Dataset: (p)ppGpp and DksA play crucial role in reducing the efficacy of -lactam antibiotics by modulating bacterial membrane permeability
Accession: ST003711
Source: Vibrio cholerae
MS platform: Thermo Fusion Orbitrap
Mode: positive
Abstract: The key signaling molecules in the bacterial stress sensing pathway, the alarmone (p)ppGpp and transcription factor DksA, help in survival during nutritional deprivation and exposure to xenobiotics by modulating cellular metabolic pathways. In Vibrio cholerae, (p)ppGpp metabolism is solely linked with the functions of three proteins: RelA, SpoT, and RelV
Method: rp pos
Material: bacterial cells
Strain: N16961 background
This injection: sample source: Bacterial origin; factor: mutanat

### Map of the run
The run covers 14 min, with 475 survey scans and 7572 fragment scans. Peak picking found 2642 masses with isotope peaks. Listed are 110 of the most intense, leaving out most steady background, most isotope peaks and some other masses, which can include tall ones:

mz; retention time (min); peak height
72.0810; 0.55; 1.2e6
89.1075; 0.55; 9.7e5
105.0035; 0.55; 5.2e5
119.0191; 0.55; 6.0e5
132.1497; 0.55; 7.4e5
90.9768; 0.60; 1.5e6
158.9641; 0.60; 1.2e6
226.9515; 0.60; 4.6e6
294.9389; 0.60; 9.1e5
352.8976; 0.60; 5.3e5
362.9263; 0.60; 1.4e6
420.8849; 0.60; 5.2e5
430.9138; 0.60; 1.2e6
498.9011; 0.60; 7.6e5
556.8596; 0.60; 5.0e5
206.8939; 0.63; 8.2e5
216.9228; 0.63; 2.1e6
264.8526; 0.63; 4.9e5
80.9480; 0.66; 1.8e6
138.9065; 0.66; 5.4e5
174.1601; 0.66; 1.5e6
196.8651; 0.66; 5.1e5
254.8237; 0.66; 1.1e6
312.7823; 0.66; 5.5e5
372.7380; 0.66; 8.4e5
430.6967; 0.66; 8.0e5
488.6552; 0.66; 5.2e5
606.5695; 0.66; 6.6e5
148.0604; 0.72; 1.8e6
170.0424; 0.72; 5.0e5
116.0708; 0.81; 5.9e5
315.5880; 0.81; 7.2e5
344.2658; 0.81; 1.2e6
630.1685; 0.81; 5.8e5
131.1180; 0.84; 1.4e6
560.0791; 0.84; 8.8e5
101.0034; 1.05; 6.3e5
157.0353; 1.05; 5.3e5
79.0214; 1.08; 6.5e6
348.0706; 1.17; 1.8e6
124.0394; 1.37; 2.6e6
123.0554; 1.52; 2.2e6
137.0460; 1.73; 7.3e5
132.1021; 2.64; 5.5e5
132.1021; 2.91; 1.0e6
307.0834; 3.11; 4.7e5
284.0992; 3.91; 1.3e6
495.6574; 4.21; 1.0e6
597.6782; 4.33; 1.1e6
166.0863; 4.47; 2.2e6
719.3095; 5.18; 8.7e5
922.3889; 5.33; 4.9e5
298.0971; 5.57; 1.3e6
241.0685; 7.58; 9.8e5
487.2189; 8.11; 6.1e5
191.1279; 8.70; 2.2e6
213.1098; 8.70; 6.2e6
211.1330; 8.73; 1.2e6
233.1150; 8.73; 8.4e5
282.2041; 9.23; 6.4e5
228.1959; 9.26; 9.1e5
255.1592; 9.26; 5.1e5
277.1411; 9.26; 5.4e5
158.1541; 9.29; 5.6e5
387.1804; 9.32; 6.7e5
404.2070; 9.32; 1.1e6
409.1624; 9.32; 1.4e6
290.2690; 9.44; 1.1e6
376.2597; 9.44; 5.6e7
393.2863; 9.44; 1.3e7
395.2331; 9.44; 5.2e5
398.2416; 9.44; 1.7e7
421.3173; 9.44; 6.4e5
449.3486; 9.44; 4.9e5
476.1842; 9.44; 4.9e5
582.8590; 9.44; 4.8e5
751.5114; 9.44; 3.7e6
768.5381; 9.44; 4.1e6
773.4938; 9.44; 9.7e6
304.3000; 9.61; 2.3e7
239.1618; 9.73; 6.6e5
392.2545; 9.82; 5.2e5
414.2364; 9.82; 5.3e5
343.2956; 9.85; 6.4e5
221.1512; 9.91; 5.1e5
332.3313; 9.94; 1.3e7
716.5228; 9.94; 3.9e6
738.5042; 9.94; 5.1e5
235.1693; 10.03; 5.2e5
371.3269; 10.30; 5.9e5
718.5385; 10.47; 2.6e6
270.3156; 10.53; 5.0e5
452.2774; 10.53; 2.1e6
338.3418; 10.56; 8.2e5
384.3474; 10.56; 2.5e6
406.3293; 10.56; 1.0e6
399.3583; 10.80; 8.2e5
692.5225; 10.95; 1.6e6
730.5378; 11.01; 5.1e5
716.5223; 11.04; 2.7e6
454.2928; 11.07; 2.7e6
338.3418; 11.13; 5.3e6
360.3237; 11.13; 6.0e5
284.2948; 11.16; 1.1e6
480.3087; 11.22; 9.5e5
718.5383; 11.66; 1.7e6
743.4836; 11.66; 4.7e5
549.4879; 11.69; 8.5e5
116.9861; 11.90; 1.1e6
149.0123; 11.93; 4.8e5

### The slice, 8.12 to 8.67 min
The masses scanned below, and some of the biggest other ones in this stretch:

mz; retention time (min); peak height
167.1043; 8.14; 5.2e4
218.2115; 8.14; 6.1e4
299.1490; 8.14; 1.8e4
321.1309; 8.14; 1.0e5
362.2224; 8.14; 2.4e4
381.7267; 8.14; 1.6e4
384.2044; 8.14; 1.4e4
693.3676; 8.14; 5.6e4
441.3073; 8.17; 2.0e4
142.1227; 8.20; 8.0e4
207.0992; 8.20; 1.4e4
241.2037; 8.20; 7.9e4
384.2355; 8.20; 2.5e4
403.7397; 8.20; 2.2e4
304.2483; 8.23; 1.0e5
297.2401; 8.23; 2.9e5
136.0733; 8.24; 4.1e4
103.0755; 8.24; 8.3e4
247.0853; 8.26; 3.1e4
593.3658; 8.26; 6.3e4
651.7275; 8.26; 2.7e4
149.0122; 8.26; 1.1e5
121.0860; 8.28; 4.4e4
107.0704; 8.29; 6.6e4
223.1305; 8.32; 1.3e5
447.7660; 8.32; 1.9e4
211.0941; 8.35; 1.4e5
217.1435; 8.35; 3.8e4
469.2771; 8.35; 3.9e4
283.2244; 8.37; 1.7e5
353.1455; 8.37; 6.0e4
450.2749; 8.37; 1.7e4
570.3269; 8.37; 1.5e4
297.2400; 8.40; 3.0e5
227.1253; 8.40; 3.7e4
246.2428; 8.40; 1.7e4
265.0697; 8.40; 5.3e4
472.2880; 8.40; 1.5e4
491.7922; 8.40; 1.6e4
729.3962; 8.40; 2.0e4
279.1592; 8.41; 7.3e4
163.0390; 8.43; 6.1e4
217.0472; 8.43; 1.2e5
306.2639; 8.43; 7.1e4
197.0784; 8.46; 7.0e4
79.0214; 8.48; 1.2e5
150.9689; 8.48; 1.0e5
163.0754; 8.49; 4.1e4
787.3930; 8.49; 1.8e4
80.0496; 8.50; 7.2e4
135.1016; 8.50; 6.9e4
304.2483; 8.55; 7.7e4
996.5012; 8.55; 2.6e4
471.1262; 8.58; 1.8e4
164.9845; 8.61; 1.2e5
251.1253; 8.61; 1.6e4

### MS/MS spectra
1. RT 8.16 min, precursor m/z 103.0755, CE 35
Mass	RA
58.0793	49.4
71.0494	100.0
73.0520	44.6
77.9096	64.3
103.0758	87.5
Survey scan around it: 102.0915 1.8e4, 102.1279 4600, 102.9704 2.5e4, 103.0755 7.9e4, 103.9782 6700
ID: Likely formula C5H10O2 ([M+H]+, ion C5H11O2+).

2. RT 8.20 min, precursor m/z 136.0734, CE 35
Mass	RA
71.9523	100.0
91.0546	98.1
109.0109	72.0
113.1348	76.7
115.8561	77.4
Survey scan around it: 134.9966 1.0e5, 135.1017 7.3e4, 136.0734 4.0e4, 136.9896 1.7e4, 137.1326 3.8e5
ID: The ion is C6H11NNaO+. Another ion of the same compound would help confirm this.

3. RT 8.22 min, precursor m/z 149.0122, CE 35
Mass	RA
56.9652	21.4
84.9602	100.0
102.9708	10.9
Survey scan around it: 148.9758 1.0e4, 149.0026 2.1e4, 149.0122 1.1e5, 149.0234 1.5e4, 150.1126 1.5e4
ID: Probably not a sample metabolite as such: calcium adduct ion, CaC3H9O4+.

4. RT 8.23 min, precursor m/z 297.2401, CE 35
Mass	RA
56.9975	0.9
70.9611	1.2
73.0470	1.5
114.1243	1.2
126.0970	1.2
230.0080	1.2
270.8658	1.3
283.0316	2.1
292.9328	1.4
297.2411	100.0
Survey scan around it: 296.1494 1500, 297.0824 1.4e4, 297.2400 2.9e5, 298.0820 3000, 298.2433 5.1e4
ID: Reads as siloxane background ion. This scan alone may not settle the call.

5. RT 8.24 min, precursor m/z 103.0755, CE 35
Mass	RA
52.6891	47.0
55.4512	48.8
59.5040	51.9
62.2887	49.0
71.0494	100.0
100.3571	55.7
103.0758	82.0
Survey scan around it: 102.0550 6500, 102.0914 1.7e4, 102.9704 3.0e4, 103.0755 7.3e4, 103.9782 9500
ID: The ion is C5H11O2+. This scan alone may not settle the call. Much of the strong signal is not assigned to this ion.

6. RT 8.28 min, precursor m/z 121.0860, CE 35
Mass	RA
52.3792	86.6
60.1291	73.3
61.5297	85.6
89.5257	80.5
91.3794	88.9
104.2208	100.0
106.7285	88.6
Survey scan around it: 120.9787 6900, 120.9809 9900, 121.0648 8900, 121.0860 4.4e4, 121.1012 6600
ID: Best ion formula, uncertain: C5H13O3+. This scan alone may not settle the call. Much of the strong signal is not assigned to this ion.

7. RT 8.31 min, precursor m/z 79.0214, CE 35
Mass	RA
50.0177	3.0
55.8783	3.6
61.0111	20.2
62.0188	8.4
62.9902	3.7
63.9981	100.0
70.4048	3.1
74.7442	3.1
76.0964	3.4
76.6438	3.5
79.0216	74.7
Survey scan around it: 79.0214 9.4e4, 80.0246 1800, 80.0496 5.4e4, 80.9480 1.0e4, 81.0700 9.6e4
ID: [M+H]+ of C2H6OS, probably Dimethyl sulfoxide, C[S+](C)[O-]. This scan alone may not settle the call.
Annotated peaks:
61.0111: C2H5S+ loss of H2O
79.0216: precursor
Ranked candidates for C2H6OS [M+H]+:
Dimethyl sulfoxide, C[S+](C)[O-]: 84%
something else: 16%

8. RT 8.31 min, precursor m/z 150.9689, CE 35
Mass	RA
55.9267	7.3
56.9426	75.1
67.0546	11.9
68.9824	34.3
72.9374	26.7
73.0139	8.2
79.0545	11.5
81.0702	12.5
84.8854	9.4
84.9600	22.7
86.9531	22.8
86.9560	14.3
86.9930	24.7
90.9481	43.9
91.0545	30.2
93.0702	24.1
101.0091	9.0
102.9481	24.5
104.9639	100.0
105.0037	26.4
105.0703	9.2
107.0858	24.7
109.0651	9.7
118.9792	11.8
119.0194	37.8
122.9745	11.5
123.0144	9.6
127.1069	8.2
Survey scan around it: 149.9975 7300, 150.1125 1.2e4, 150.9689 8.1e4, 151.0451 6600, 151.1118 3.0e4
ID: Precursor loses CO to 122.9745, CH2O2 to 104.9639, C2H4O2 to 90.9481, CH2O2 + H2O to 86.9531. No confident formula. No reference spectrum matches.

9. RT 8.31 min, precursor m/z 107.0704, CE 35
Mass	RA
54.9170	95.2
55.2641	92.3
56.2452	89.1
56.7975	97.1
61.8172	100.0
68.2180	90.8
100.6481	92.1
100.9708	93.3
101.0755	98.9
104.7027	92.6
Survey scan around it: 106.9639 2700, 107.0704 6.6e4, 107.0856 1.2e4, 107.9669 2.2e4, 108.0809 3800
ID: Best ion formula, uncertain: C4H11O3+. Much of the strong signal is not assigned to this ion.

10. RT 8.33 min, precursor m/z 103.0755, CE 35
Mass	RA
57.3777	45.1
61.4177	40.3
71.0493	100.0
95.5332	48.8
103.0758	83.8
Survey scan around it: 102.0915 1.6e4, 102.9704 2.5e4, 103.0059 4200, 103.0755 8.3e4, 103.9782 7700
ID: The ion is C5H11O2+. This scan alone may not settle the call.

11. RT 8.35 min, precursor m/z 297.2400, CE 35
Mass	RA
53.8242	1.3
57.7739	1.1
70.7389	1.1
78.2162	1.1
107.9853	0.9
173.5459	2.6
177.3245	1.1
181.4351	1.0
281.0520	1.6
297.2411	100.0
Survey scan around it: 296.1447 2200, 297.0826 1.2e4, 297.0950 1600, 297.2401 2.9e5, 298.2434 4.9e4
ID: Reads as siloxane background ion. This scan alone may not settle the call.

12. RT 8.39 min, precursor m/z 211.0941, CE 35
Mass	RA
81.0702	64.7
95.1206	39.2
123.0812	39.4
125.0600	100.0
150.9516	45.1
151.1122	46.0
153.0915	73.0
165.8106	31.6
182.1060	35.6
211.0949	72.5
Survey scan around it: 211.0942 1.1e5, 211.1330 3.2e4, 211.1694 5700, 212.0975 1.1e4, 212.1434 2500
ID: Best ion formula, uncertain: C9H16NaO4+. This scan alone may not settle the call.
Annotated peaks:
81.0702: C6H9+
123.0812: C8H11O+
125.0600: C7H9O2+
153.0915: C9H13O2+
211.0949: precursor
Ranked candidates for C9H16O4 [M+Na]+:
Azelaic acid, O=C(O)CCCCCCCC(=O)O: 15%
something else: 85%

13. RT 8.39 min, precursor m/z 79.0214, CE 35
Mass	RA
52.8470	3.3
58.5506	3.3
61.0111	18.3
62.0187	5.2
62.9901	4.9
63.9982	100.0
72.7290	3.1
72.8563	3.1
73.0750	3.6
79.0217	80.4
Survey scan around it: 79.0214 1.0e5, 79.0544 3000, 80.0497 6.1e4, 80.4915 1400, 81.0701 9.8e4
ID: [M+H]+ of C2H6OS: Dimethyl sulfoxide, C[S+](C)[O-].
Annotated peaks:
61.0111: C2H5S+ loss of H2O
62.9901: CH3OS+ loss of CH4
79.0217: precursor
Ranked candidates for C2H6OS [M+H]+:
Dimethyl sulfoxide, C[S+](C)[O-]: 90%
something else: 10%

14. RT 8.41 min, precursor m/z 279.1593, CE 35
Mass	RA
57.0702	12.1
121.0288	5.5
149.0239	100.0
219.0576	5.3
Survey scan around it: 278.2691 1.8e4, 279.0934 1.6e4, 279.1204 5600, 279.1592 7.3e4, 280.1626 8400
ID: [M+H]+ of C16H22O4; probably Dibutyl phthalate, CCCCOC(=O)c1ccccc1C(=O)OCCCC or a near isomer.
Annotated peaks:
57.0702: C4H9+
121.0288: C7H5O2+
149.0239: C8H5O3+

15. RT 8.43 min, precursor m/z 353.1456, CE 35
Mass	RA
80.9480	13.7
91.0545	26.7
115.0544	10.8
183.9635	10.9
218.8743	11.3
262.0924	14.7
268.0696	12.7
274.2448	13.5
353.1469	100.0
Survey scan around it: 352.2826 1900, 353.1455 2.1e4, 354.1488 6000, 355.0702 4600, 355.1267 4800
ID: Best ion formula, uncertain: C25H22P+.

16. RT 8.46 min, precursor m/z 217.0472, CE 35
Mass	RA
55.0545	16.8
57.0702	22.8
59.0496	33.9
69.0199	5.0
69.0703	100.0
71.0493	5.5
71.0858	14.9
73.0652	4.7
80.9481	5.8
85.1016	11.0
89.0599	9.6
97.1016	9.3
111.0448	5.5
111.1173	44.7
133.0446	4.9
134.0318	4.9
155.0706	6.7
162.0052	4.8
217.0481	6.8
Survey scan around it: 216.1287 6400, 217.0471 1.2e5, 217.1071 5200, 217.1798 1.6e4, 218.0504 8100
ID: Low-mass fragments fit 111.0448 C6H7O2+, 89.0599 C4H9O2+, 71.0493 C4H7O+, 59.0496 C3H7O+, 57.0702 C4H9+, 55.0545 C4H7+. No confident formula. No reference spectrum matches.

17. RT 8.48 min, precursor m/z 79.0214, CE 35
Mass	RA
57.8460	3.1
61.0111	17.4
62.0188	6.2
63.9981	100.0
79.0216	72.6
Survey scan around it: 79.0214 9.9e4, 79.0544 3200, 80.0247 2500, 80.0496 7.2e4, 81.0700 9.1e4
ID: [M+H]+ of C2H6OS: Dimethyl sulfoxide, C[S+](C)[O-].
Annotated peaks:
61.0111: C2H5S+ loss of H2O
79.0216: precursor
Ranked candidates for C2H6OS [M+H]+:
Dimethyl sulfoxide, C[S+](C)[O-]: 90%
something else: 10%

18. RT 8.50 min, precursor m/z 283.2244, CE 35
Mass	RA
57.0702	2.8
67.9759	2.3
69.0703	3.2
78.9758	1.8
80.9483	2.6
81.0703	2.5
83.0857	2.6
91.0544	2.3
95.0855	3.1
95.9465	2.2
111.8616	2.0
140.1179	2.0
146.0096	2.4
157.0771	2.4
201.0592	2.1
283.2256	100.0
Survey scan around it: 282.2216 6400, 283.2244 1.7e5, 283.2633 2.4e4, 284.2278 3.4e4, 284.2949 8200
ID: The ion is C15H32NaO3+. Another ion of the same compound would help confirm this.

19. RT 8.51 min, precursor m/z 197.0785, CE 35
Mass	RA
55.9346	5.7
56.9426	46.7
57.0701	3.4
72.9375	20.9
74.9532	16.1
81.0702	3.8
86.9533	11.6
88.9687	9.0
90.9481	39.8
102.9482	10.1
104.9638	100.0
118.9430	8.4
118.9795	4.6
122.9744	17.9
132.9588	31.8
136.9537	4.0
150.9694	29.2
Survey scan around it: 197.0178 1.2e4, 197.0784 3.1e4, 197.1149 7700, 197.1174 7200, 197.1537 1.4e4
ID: Reads as inorganic or metal-containing ion. The spectrum may be mixed.

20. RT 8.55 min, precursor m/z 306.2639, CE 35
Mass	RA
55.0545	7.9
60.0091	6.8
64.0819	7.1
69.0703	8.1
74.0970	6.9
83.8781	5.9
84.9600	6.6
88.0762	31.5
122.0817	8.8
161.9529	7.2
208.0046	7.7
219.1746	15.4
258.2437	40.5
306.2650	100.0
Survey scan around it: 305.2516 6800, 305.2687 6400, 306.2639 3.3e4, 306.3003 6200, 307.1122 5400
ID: Best ion formula, uncertain: C16H36NO4+.
Annotated peaks:
55.0545: C4H7+
60.0091: CH2NO2+
69.0703: C5H9+
74.0970: C4H12N+
88.0762: C4H10NO+
122.0817: C4H12NO3+
258.2437: C15H32NO2+ loss of CH4O2
306.2650: precursor

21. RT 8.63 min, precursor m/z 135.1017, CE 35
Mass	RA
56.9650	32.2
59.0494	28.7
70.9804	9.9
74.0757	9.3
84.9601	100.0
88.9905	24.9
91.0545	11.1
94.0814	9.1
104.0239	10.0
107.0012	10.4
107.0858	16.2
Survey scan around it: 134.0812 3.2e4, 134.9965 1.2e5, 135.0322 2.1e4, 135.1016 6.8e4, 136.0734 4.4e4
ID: Best ion formula, uncertain: C6H15O3+. Much of the strong signal is not assigned to this ion. The spectrum may be mixed.

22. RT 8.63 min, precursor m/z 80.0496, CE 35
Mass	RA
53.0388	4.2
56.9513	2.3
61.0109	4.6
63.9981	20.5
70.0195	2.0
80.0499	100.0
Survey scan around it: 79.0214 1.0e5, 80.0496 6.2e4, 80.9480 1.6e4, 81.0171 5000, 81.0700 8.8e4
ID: Best ion formula, uncertain: C5H6N+. May be an in-source fragment.

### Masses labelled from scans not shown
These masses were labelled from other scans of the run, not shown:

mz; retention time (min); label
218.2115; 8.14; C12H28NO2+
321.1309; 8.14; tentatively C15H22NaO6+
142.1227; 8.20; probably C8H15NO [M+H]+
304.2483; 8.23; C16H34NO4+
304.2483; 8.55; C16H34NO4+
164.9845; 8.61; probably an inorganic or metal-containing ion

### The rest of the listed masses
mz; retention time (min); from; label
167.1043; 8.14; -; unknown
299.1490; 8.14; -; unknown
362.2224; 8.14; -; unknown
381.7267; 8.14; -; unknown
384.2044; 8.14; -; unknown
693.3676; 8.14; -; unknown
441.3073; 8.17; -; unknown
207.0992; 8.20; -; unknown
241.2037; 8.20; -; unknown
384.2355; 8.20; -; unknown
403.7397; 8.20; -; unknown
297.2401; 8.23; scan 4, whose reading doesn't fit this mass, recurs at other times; unknown (perhaps background, or a peak's tail)
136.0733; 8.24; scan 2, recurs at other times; probably C6H11NNaO+ (perhaps background, or a peak's tail)
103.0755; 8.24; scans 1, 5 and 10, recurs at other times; probably C5H10O2 [M+H]+ (perhaps background, or a peak's tail)
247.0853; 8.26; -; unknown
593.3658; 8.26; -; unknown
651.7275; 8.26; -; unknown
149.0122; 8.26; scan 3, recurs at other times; probably a calcium adduct ion (perhaps background, or a peak's tail)
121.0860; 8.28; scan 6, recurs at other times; tentatively C5H13O3+ (the spectrum may be mixed) (perhaps background, or a peak's tail)
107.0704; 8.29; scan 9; tentatively C4H11O3+ (the spectrum may be mixed)
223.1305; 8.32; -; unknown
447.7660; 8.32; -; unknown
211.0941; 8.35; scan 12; tentatively C9H16NaO4+
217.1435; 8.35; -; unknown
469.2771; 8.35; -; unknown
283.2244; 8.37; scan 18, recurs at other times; probably C15H32NaO3+ (perhaps background, or a peak's tail)
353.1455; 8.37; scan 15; tentatively C25H22P+
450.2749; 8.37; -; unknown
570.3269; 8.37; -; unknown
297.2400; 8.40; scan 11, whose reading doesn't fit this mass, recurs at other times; unknown (perhaps background, or a peak's tail)
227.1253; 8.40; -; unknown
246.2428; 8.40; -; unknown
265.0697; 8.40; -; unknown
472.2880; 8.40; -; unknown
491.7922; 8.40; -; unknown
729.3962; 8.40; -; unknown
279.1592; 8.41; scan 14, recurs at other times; likely Dibutyl phthalate or an isomer, C16H22O4 [M+H]+, usually a lab contaminant (perhaps background, or a peak's tail)
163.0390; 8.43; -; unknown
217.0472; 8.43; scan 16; unknown
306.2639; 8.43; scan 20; tentatively C16H36NO4+
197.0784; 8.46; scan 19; probably an inorganic or metal-containing ion
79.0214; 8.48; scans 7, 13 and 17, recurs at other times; likely Dimethyl sulfoxide, C2H6OS [M+H]+, usually a lab contaminant (perhaps background, or a peak's tail)
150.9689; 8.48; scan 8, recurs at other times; unknown (perhaps background, or a peak's tail)
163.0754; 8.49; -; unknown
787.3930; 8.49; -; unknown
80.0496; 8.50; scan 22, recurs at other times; tentatively C5H6N+ (perhaps background, or a peak's tail)
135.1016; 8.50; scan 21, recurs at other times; tentatively C6H15O3+ (the spectrum may be mixed) (perhaps background, or a peak's tail)
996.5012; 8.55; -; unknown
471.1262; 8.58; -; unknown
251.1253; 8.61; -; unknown